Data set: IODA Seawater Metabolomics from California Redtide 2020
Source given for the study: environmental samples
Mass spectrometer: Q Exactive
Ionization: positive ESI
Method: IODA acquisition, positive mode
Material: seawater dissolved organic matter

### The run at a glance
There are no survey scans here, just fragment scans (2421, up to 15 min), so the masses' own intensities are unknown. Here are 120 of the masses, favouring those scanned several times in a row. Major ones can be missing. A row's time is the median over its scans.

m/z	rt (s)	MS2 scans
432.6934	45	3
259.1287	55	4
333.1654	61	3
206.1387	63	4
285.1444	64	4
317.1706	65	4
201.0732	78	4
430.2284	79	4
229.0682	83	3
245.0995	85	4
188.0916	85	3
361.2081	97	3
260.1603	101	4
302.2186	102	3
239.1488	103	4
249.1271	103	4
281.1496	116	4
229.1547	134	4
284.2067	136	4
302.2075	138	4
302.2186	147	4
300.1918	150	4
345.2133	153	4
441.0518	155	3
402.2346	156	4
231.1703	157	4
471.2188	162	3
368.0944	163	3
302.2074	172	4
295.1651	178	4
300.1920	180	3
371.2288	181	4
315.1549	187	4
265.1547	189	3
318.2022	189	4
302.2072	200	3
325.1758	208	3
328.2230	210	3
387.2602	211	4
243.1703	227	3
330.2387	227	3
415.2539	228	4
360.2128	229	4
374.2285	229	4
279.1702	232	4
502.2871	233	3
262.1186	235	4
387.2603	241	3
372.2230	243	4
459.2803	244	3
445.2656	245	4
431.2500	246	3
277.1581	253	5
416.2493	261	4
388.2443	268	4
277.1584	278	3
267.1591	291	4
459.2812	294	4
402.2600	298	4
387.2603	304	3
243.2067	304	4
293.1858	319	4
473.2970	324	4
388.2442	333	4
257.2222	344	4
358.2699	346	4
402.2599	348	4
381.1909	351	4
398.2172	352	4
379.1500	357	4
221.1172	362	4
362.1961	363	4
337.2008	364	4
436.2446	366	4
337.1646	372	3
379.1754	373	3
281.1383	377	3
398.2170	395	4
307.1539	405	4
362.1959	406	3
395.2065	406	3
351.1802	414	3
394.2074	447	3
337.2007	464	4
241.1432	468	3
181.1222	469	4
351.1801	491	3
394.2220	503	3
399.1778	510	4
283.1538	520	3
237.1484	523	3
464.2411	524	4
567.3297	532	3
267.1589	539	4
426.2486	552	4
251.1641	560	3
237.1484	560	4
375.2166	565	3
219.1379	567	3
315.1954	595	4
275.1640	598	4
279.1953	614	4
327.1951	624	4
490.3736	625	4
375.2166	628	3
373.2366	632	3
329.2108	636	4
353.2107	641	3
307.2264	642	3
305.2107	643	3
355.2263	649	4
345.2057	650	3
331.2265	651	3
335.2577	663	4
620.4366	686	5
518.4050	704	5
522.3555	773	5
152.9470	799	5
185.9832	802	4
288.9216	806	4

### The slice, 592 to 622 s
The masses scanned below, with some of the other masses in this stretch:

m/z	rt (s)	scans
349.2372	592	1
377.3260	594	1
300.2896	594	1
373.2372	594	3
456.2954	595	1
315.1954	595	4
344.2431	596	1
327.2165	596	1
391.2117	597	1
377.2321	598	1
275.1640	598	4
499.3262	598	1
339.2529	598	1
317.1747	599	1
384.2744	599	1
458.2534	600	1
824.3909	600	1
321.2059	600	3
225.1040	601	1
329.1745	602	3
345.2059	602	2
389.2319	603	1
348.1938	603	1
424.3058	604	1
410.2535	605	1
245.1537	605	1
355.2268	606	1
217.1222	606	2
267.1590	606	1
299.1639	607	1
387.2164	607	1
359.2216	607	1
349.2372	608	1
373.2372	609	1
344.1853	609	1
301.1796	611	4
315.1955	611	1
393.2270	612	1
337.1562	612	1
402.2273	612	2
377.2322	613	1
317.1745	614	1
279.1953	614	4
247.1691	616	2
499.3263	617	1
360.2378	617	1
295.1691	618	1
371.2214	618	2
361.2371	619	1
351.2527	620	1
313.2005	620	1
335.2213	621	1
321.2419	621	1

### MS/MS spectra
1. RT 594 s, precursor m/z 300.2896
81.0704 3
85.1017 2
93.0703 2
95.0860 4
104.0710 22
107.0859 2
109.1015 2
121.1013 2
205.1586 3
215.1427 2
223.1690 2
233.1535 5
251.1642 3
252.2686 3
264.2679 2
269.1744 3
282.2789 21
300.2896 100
Ion C18H38NO2+, likely [M+H]+ of C18H37NO2; structure open.
Annotated peaks:
  m/z 81.0704 C6H9+
  m/z 85.1017 C6H13+
  m/z 93.0703 C7H9+
  m/z 95.0860 C7H11+
  m/z 104.0710 C4H10NO2+
  m/z 107.0859 C8H11+
  m/z 109.1015 C8H13+
  m/z 252.2686 C17H34N+
  m/z 264.2679 C18H34N+
  m/z 282.2789 C18H36NO+
  m/z 300.2896 C18H38NO2+ (precursor)

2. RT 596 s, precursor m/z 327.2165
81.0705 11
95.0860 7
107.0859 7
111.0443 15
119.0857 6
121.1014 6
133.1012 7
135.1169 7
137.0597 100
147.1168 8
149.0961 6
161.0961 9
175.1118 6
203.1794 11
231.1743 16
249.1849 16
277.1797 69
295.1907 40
Ion C18H31O5+, likely [M+H]+ of C18H30O5; structure open.
Annotated peaks:
  m/z 81.0705 C6H9+
  m/z 95.0860 C7H11+
  m/z 107.0859 C8H11+
  m/z 111.0443 C6H7O2+
  m/z 119.0857 C9H11+
  m/z 135.1169 C10H15+
  m/z 137.0597 C8H9O2+
  m/z 147.1168 C11H15+
  m/z 149.0961 C10H13O+
  m/z 161.0961 C11H13O+
  m/z 175.1118 C12H15O+
  m/z 203.1794 C15H23+
  m/z 231.1743 C16H23O+
  m/z 249.1849 C16H25O2+
  m/z 277.1797 C17H25O3+
  m/z 295.1907 C17H27O4+
Possible structures for C18H30O5 [M+H]+ (probability):
  0.41 11-(2-methoxy-3,4-dimethyl-5-oxofuran-2-yl)undecanoic acid, COC1(CCCCCCCCCCC(=O)O)OC(=O)C(C)=C1C
  0.11 COC(=O)CCCCCCCCCCC1(O)OC(=O)C(C)=C1C
  0.48 something else

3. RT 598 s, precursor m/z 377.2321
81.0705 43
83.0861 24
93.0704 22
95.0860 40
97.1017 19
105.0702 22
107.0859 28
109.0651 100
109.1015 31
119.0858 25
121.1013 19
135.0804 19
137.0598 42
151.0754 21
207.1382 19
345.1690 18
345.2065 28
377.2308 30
Composition C22H33O5+; not identified further.
Annotated peaks:
  m/z 81.0705 C6H9+
  m/z 83.0861 C6H11+
  m/z 93.0704 C7H9+
  m/z 95.0860 C7H11+
  m/z 97.1017 C7H13+
  m/z 105.0702 C8H9+
  m/z 107.0859 C8H11+
  m/z 109.0651 C7H9O+
  m/z 109.1015 C8H13+
  m/z 119.0858 C9H11+
  m/z 137.0598 C8H9O2+
  m/z 151.0754 C9H11O2+
  m/z 207.1382 C13H19O2+
  m/z 345.2065 C21H29O4+
  m/z 377.2308 C22H33O5+ (precursor)

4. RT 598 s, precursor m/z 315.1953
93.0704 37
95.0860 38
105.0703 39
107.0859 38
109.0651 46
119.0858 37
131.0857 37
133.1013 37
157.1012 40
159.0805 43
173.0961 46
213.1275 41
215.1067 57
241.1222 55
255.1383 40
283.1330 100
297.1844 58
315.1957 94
Composition C20H27O3+; not identified further.
Annotated peaks:
  m/z 93.0704 C7H9+
  m/z 95.0860 C7H11+
  m/z 105.0703 C8H9+
  m/z 107.0859 C8H11+
  m/z 109.0651 C7H9O+
  m/z 119.0858 C9H11+
  m/z 157.1012 C12H13+
  m/z 159.0805 C11H11O+
  m/z 173.0961 C12H13O+
  m/z 213.1275 C15H17O+
  m/z 215.1067 C14H15O2+
  m/z 241.1222 C16H17O2+
  m/z 255.1383 C17H19O2+
  m/z 297.1844 C20H25O2+
  m/z 315.1957 C20H27O3+ (precursor)

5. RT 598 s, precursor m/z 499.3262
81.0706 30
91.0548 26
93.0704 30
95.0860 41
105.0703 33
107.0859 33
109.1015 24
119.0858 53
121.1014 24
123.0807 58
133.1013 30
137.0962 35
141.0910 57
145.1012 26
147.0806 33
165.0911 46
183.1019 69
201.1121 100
Composition C27H47O8+; not identified further.
Annotated peaks:
  m/z 81.0706 C6H9+
  m/z 91.0548 C7H7+
  m/z 93.0704 C7H9+
  m/z 95.0860 C7H11+
  m/z 105.0703 C8H9+
  m/z 107.0859 C8H11+
  m/z 109.1015 C8H13+
  m/z 119.0858 C9H11+
  m/z 123.0807 C8H11O+
  m/z 137.0962 C9H13O+
  m/z 141.0910 C8H13O2+
  m/z 147.0806 C10H11O+
  m/z 165.0911 C10H13O2+
  m/z 183.1019 C10H15O3+
  m/z 201.1121 C10H17O4+

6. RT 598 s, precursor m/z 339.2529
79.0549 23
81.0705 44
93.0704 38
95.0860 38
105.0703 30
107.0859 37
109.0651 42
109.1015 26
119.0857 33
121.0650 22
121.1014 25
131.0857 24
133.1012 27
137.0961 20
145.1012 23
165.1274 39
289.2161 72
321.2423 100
Ion C20H35O4+, likely [M+H]+ of C20H34O4; structure open.
Annotated peaks:
  m/z 79.0549 C6H7+
  m/z 81.0705 C6H9+
  m/z 93.0704 C7H9+
  m/z 95.0860 C7H11+
  m/z 105.0703 C8H9+
  m/z 107.0859 C8H11+
  m/z 109.0651 C7H9O+
  m/z 109.1015 C8H13+
  m/z 119.0857 C9H11+
  m/z 121.0650 C8H9O+
  m/z 137.0961 C9H13O+
  m/z 165.1274 C11H17O+
  m/z 289.2161 C19H29O2+
  m/z 321.2423 C20H33O3+

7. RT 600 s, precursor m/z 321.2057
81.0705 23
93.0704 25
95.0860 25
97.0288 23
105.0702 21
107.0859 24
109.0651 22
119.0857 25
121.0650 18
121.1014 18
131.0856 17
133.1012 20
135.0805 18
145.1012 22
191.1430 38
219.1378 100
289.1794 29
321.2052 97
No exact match. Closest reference: Burrodin, C=C1C(=O)OC2CC(C)C3C(O)CC(=O)C3(C)CC12 ([M+H]+ 265.1434), shifted by +56.0626 (+C4H8). So [M+H]+ of C19H28O4. The link is tentative.
Annotated peaks:
  m/z 81.0705 C6H9+
  m/z 93.0704 C7H9+
  m/z 95.0860 C7H11+
  m/z 105.0702 C8H9+
  m/z 107.0859 C8H11+
  m/z 109.0651 C7H9O+
  m/z 119.0857 C9H11+
  m/z 121.0650 C8H9O+
  m/z 191.1430 C13H19O+
  m/z 219.1378 C14H19O2+
  m/z 321.2052 C19H29O4+ (precursor)

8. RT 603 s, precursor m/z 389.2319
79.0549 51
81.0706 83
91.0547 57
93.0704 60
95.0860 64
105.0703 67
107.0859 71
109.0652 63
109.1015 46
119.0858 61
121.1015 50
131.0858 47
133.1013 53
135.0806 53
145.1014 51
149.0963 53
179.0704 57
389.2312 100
Composition C23H33O5+; not identified further. This ion alone may not settle the call.
Annotated peaks:
  m/z 79.0549 C6H7+
  m/z 81.0706 C6H9+
  m/z 91.0547 C7H7+
  m/z 93.0704 C7H9+
  m/z 95.0860 C7H11+
  m/z 105.0703 C8H9+
  m/z 107.0859 C8H11+
  m/z 109.0652 C7H9O+
  m/z 109.1015 C8H13+
  m/z 119.0858 C9H11+
  m/z 149.0963 C10H13O+
  m/z 179.0704 C10H11O3+
  m/z 389.2312 C23H33O5+ (precursor)

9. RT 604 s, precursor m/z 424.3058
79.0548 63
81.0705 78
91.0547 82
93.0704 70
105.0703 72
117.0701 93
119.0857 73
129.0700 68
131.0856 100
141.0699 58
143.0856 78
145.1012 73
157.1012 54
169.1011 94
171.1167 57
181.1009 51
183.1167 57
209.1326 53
Level 3: related to the [M+NH4]+ ion of cholic acid, CC(CCC(=O)O)C1CCC2C3C(O)CC4CC(O)CCC4(C)C3CC(O)C12C, with -H2 (-2.0157 Da). Formula C24H38O5, [M+NH4]+. The link is tentative.
Annotated peaks:
  m/z 79.0548 C6H7+
  m/z 81.0705 C6H9+
  m/z 91.0547 C7H7+
  m/z 93.0704 C7H9+
  m/z 105.0703 C8H9+
  m/z 117.0701 C9H9+
  m/z 119.0857 C9H11+
  m/z 129.0700 C10H9+
  m/z 141.0699 C11H9+
  m/z 143.0856 C11H11+
  m/z 157.1012 C12H13+
  m/z 169.1011 C13H13+
  m/z 171.1167 C13H15+
  m/z 181.1009 C14H13+
  m/z 183.1167 C14H15+
  m/z 209.1326 C16H17+

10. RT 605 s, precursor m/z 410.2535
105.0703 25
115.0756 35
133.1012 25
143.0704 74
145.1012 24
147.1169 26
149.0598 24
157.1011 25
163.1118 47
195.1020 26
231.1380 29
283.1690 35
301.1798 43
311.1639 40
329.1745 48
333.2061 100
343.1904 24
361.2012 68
Ion C22H36NO6+, likely [M+NH4]+ of C22H32O6; structure open.
Annotated peaks:
  m/z 105.0703 C8H9+
  m/z 115.0756 C6H11O2+
  m/z 143.0704 C7H11O3+
  m/z 147.1169 C11H15+
  m/z 149.0598 C9H9O2+
  m/z 157.1011 C12H13+
  m/z 163.1118 C11H15O+
  m/z 195.1020 C11H15O3+
  m/z 231.1380 C15H19O2+
  m/z 283.1690 C19H23O2+
  m/z 301.1798 C19H25O3+
  m/z 311.1639 C20H23O3+
  m/z 329.1745 C20H25O4+
  m/z 333.2061 C20H29O4+
  m/z 343.1904 C21H27O4+
  m/z 361.2012 C21H29O5+

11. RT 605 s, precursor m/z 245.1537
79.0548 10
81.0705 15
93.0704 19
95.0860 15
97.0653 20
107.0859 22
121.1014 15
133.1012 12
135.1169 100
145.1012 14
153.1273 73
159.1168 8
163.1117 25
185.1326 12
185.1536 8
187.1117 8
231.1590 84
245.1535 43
Composition C16H21O2+; not identified further.
Annotated peaks:
  m/z 79.0548 C6H7+
  m/z 81.0705 C6H9+
  m/z 93.0704 C7H9+
  m/z 95.0860 C7H11+
  m/z 97.0653 C6H9O+
  m/z 107.0859 C8H11+
  m/z 135.1169 C10H15+
  m/z 153.1273 C10H17O+
  m/z 159.1168 C12H15+
  m/z 163.1117 C11H15O+
  m/z 185.1326 C14H17+
  m/z 187.1117 C13H15O+
  m/z 245.1535 C16H21O2+ (precursor)

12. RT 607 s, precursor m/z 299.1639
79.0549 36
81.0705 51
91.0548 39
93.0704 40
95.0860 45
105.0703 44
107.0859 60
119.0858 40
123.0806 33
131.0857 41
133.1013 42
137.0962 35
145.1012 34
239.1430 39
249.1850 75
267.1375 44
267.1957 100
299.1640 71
Composition C19H23O3+; not identified further. A better scan would help confirm this.
Annotated peaks:
  m/z 79.0549 C6H7+
  m/z 81.0705 C6H9+
  m/z 91.0548 C7H7+
  m/z 93.0704 C7H9+
  m/z 95.0860 C7H11+
  m/z 105.0703 C8H9+
  m/z 107.0859 C8H11+
  m/z 119.0858 C9H11+
  m/z 123.0806 C8H11O+
  m/z 137.0962 C9H13O+
  m/z 239.1430 C17H19O+
  m/z 267.1375 C18H19O2+
  m/z 299.1640 C19H23O3+ (precursor)

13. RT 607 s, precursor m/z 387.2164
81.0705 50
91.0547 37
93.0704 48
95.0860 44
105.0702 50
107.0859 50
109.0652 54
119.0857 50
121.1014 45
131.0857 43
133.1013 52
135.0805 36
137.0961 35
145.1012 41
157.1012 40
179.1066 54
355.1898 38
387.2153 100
Composition C23H31O5+; not identified further.
Annotated peaks:
  m/z 81.0705 C6H9+
  m/z 91.0547 C7H7+
  m/z 93.0704 C7H9+
  m/z 95.0860 C7H11+
  m/z 105.0702 C8H9+
  m/z 107.0859 C8H11+
  m/z 109.0652 C7H9O+
  m/z 119.0857 C9H11+
  m/z 137.0961 C9H13O+
  m/z 157.1012 C12H13+
  m/z 179.1066 C11H15O2+
  m/z 355.1898 C22H27O4+
  m/z 387.2153 C23H31O5+ (precursor)

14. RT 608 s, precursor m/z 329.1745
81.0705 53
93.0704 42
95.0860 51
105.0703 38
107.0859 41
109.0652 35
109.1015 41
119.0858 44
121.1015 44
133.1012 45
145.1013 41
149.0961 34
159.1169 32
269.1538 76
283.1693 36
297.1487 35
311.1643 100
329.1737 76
Composition C20H25O4+; not identified further.
Annotated peaks:
  m/z 81.0705 C6H9+
  m/z 93.0704 C7H9+
  m/z 95.0860 C7H11+
  m/z 105.0703 C8H9+
  m/z 107.0859 C8H11+
  m/z 109.0652 C7H9O+
  m/z 109.1015 C8H13+
  m/z 119.0858 C9H11+
  m/z 149.0961 C10H13O+
  m/z 159.1169 C12H15+
  m/z 269.1538 C18H21O2+
  m/z 283.1693 C19H23O2+
  m/z 297.1487 C19H21O3+
  m/z 311.1643 C20H23O3+
  m/z 329.1737 C20H25O4+ (precursor)

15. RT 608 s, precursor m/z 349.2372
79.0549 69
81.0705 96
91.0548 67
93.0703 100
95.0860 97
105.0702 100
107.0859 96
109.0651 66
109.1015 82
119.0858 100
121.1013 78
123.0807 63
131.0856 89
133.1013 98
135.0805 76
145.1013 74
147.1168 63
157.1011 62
Ion C21H33O4+, likely [M+H]+ of C21H32O4; structure open.
Annotated peaks:
  m/z 79.0549 C6H7+
  m/z 81.0705 C6H9+
  m/z 91.0548 C7H7+
  m/z 93.0703 C7H9+
  m/z 95.0860 C7H11+
  m/z 105.0702 C8H9+
  m/z 107.0859 C8H11+
  m/z 109.0651 C7H9O+
  m/z 109.1015 C8H13+
  m/z 119.0858 C9H11+
  m/z 123.0807 C8H11O+
  m/z 147.1168 C11H15+
  m/z 157.1011 C12H13+

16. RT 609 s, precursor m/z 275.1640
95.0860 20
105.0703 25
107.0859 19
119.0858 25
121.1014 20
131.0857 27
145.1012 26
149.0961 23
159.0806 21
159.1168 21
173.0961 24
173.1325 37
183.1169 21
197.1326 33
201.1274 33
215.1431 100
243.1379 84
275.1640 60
Level 3: related to the [M+H-2H2O]+ ion of a known compound, COC(=O)C1=CC(O)C23OOC1CC2(C)CCC3C(C)C, with +CH2 (+14.0157 Da). Ion formula C17H23O3+. The formula is firmer than the structure.
Annotated peaks:
  m/z 95.0860 C7H11+
  m/z 105.0703 C8H9+
  m/z 107.0859 C8H11+
  m/z 119.0858 C9H11+
  m/z 149.0961 C10H13O+
  m/z 159.0806 C11H11O+
  m/z 159.1168 C12H15+
  m/z 173.0961 C12H13O+
  m/z 173.1325 C13H17+
  m/z 183.1169 C14H15+
  m/z 197.1326 C15H17+
  m/z 201.1274 C14H17O+
  m/z 215.1431 C15H19O+
  m/z 243.1379 C16H19O2+
  m/z 275.1640 C17H23O3+ (precursor)

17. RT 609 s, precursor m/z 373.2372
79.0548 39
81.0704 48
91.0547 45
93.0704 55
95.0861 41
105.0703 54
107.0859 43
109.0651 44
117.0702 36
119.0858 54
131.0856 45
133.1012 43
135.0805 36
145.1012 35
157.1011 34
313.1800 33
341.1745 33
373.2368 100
Ion C23H33O4+, likely [M+H]+ of C23H32O4; structure open.
Annotated peaks:
  m/z 79.0548 C6H7+
  m/z 81.0704 C6H9+
  m/z 91.0547 C7H7+
  m/z 93.0704 C7H9+
  m/z 95.0861 C7H11+
  m/z 105.0703 C8H9+
  m/z 107.0859 C8H11+
  m/z 109.0651 C7H9O+
  m/z 117.0702 C9H9+
  m/z 119.0858 C9H11+
  m/z 157.1011 C12H13+
  m/z 313.1800 C20H25O3+
  m/z 373.2368 C23H33O4+ (precursor)
Possible structures for C23H32O4 [M+H]+ (probability):
  0.16 Prorenoate, CC12CCC(=O)C=C1C1CC1C1C2CCC2(C)C1CCC2(O)CCC(=O)O
  0.06 CCC=CCC(O)C=CC=CCC=CC=CC(C=O)CC=CCCOC=O
  0.78 something else

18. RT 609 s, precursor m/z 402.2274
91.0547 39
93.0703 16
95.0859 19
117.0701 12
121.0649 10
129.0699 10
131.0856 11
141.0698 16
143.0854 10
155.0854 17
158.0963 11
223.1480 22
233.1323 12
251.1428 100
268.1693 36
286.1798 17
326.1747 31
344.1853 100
Composition C23H32NO5+; not identified further.
Annotated peaks:
  m/z 91.0547 C7H7+
  m/z 93.0703 C7H9+
  m/z 95.0859 C7H11+
  m/z 117.0701 C9H9+
  m/z 121.0649 C8H9O+
  m/z 129.0699 C10H9+
  m/z 141.0698 C11H9+
  m/z 143.0854 C11H11+
  m/z 155.0854 C12H11+
  m/z 158.0963 C11H12N+
  m/z 223.1480 C17H19+
  m/z 251.1428 C18H19O+
  m/z 268.1693 C18H22NO+
  m/z 286.1798 C18H24NO2+
  m/z 326.1747 C20H24NO3+
  m/z 344.1853 C20H26NO4+

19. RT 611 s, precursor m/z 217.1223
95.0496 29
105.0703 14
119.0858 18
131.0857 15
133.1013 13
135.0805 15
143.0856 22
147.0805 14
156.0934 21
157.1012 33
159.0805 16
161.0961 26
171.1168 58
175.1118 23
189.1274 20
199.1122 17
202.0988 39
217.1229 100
Composition C14H17O2+; not identified further.
Annotated peaks:
  m/z 95.0496 C6H7O+
  m/z 105.0703 C8H9+
  m/z 119.0858 C9H11+
  m/z 143.0856 C11H11+
  m/z 147.0805 C10H11O+
  m/z 156.0934 C12H12+•
  m/z 157.1012 C12H13+
  m/z 159.0805 C11H11O+
  m/z 161.0961 C11H13O+
  m/z 171.1168 C13H15+
  m/z 175.1118 C12H15O+
  m/z 189.1274 C13H17O+
  m/z 199.1122 C14H15O+
  m/z 202.0988 C13H14O2+•
  m/z 217.1229 C14H17O2+ (precursor)

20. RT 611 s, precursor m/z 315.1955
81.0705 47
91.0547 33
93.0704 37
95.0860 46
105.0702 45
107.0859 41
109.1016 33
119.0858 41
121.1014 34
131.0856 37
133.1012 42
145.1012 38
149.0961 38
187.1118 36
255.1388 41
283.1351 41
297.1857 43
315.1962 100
Composition C20H27O3+; not identified further.
Annotated peaks:
  m/z 81.0705 C6H9+
  m/z 91.0547 C7H7+
  m/z 93.0704 C7H9+
  m/z 95.0860 C7H11+
  m/z 105.0702 C8H9+
  m/z 107.0859 C8H11+
  m/z 109.1016 C8H13+
  m/z 119.0858 C9H11+
  m/z 149.0961 C10H13O+
  m/z 187.1118 C13H15O+
  m/z 255.1388 C17H19O2+
  m/z 297.1857 C20H25O2+
  m/z 315.1962 C20H27O3+ (precursor)
Possible structures for C20H26O3 [M+H]+ (probability):
  0.12 4-Oxoretinoic acid, CC(C=CC1=C(C)C(=O)CCC1(C)C)=CC=CC(C)=CC(=O)O
  0.88 something else

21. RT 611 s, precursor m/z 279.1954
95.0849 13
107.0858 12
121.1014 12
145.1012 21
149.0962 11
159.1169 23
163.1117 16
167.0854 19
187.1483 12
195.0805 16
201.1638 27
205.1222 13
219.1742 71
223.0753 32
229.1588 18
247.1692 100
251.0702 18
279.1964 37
Composition C17H27O3+; not identified further.
Annotated peaks:
  m/z 95.0849 C7H11+
  m/z 107.0858 C8H11+
  m/z 149.0962 C10H13O+
  m/z 159.1169 C12H15+
  m/z 163.1117 C11H15O+
  m/z 187.1483 C14H19+
  m/z 201.1638 C15H21+
  m/z 205.1222 C13H17O2+
  m/z 219.1742 C15H23O+
  m/z 229.1588 C16H21O+
  m/z 247.1692 C16H23O2+
  m/z 279.1964 C17H27O3+ (precursor)

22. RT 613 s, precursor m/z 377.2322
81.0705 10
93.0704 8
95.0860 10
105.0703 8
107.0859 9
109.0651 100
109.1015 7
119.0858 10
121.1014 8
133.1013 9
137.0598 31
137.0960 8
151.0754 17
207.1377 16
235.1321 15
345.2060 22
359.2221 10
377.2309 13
Composition C22H33O5+; not identified further.
Annotated peaks:
  m/z 81.0705 C6H9+
  m/z 93.0704 C7H9+
  m/z 95.0860 C7H11+
  m/z 105.0703 C8H9+
  m/z 107.0859 C8H11+
  m/z 109.0651 C7H9O+
  m/z 109.1015 C8H13+
  m/z 119.0858 C9H11+
  m/z 137.0598 C8H9O2+
  m/z 137.0960 C9H13O+
  m/z 151.0754 C9H11O2+
  m/z 207.1377 C13H19O2+
  m/z 235.1321 C14H19O3+
  m/z 345.2060 C21H29O4+
  m/z 359.2221 C22H31O4+
  m/z 377.2309 C22H33O5+ (precursor)

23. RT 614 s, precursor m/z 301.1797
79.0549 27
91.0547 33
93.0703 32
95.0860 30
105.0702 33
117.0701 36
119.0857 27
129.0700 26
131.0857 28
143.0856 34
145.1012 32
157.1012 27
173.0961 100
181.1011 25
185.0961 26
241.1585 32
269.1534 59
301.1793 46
Composition C19H25O3+; not identified further.
Annotated peaks:
  m/z 79.0549 C6H7+
  m/z 91.0547 C7H7+
  m/z 93.0703 C7H9+
  m/z 95.0860 C7H11+
  m/z 105.0702 C8H9+
  m/z 117.0701 C9H9+
  m/z 119.0857 C9H11+
  m/z 129.0700 C10H9+
  m/z 143.0856 C11H11+
  m/z 157.1012 C12H13+
  m/z 173.0961 C12H13O+
  m/z 181.1011 C14H13+
  m/z 185.0961 C13H13O+
  m/z 241.1585 C17H21O+
  m/z 269.1534 C18H21O2+
  m/z 301.1793 C19H25O3+ (precursor)

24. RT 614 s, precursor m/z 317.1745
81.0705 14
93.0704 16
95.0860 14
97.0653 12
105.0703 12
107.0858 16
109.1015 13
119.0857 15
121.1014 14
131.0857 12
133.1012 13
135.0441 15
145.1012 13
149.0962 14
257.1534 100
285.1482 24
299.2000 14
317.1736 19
Composition C19H25O4+; not identified further.
Annotated peaks:
  m/z 81.0705 C6H9+
  m/z 93.0704 C7H9+
  m/z 95.0860 C7H11+
  m/z 97.0653 C6H9O+
  m/z 105.0703 C8H9+
  m/z 107.0858 C8H11+
  m/z 109.1015 C8H13+
  m/z 119.0857 C9H11+
  m/z 135.0441 C8H7O2+
  m/z 149.0962 C10H13O+
  m/z 257.1534 C17H21O2+
  m/z 285.1482 C18H21O3+
  m/z 317.1736 C19H25O4+ (precursor)

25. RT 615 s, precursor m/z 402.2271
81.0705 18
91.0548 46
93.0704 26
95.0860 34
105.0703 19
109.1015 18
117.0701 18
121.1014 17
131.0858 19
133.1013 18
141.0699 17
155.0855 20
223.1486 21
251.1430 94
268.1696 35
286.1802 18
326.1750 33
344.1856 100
Composition C23H32NO5+; not identified further.
Annotated peaks:
  m/z 81.0705 C6H9+
  m/z 91.0548 C7H7+
  m/z 93.0704 C7H9+
  m/z 95.0860 C7H11+
  m/z 105.0703 C8H9+
  m/z 109.1015 C8H13+
  m/z 117.0701 C9H9+
  m/z 141.0699 C11H9+
  m/z 155.0855 C12H11+
  m/z 223.1486 C17H19+
  m/z 251.1430 C18H19O+
  m/z 268.1696 C18H22NO+
  m/z 286.1802 C18H24NO2+
  m/z 326.1750 C20H24NO3+
  m/z 344.1856 C20H26NO4+

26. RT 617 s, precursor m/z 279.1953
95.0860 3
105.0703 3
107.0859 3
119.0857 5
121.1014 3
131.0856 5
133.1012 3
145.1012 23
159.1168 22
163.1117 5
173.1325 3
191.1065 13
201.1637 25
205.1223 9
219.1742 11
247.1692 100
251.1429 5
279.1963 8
Composition C17H27O3+; not identified further.
Annotated peaks:
  m/z 119.0857 C9H11+
  m/z 159.1168 C12H15+
  m/z 163.1117 C11H15O+
  m/z 191.1065 C12H15O2+
  m/z 201.1637 C15H21+
  m/z 205.1223 C13H17O2+
  m/z 219.1742 C15H23O+
  m/z 247.1692 C16H23O2+
  m/z 279.1963 C17H27O3+ (precursor)

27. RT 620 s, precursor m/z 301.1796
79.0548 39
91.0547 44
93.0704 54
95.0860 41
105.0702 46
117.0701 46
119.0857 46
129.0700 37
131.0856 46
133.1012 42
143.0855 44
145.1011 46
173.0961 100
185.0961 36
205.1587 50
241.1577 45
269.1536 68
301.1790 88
Composition C19H25O3+; not identified further.
Annotated peaks:
  m/z 79.0548 C6H7+
  m/z 91.0547 C7H7+
  m/z 93.0704 C7H9+
  m/z 95.0860 C7H11+
  m/z 105.0702 C8H9+
  m/z 117.0701 C9H9+
  m/z 119.0857 C9H11+
  m/z 129.0700 C10H9+
  m/z 143.0855 C11H11+
  m/z 173.0961 C12H13O+
  m/z 185.0961 C13H13O+
  m/z 205.1587 C14H21O+
  m/z 269.1536 C18H21O2+
  m/z 301.1790 C19H25O3+ (precursor)

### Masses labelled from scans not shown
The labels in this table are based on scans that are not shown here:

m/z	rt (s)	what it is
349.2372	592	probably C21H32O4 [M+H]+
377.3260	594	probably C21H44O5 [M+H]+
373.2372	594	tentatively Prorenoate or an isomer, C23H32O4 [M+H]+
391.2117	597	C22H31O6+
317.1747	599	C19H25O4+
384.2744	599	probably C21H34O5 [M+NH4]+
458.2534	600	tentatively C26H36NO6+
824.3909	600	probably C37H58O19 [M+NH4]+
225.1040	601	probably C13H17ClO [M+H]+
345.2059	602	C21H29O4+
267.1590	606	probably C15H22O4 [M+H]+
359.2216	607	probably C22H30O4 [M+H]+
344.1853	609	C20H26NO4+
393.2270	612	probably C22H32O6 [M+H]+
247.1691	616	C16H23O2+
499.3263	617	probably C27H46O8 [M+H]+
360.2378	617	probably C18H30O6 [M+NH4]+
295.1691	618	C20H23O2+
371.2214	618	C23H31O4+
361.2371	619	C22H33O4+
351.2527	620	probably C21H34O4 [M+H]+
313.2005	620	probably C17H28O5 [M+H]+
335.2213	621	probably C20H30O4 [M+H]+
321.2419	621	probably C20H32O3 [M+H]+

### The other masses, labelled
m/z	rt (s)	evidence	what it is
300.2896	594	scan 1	probably C18H37NO2 [M+H]+
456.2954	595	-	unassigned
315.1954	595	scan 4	C20H27O3+
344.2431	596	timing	probably [M+NH4]+ of the molecule that gives 327.2165 (C18H30O5)
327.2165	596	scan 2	probably C18H30O5 [M+H]+
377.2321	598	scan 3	C22H33O5+
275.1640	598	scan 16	C17H23O3+
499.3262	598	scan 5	C27H47O8+
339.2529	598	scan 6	probably C20H34O4 [M+H]+
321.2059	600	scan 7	probably C19H28O4 [M+H]+
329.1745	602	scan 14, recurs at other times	C20H25O4+ (perhaps background, or a peak's tail)
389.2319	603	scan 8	probably C23H33O5+
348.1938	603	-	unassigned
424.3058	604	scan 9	probably C24H38O5 [M+NH4]+
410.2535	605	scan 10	probably C22H32O6 [M+NH4]+
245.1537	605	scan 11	C16H21O2+
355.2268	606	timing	probably [M+H-H2O]+ of the molecule that gives 373.2372 (C23H32O4)
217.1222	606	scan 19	C14H17O2+
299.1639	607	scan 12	probably C19H23O3+
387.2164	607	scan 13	C23H31O5+
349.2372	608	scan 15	probably C21H32O4 [M+H]+
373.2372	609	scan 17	probably C23H32O4 [M+H]+
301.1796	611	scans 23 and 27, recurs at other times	C19H25O3+ (perhaps background, or a peak's tail)
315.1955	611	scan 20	C20H27O3+
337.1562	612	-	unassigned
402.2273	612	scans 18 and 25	C23H32NO5+
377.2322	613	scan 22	C22H33O5+
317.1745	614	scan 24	C19H25O4+
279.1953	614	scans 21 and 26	C17H27O3+

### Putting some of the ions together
- At 596 s, 2 masses probably come from one molecule, C18H30O5: 327.2165 [M+H]+ and 344.2431 [M+NH4]+.
- At 609 s, 2 masses probably come from one molecule, C23H32O4: 373.2372 [M+H]+ and 355.2268 [M+H-H2O]+.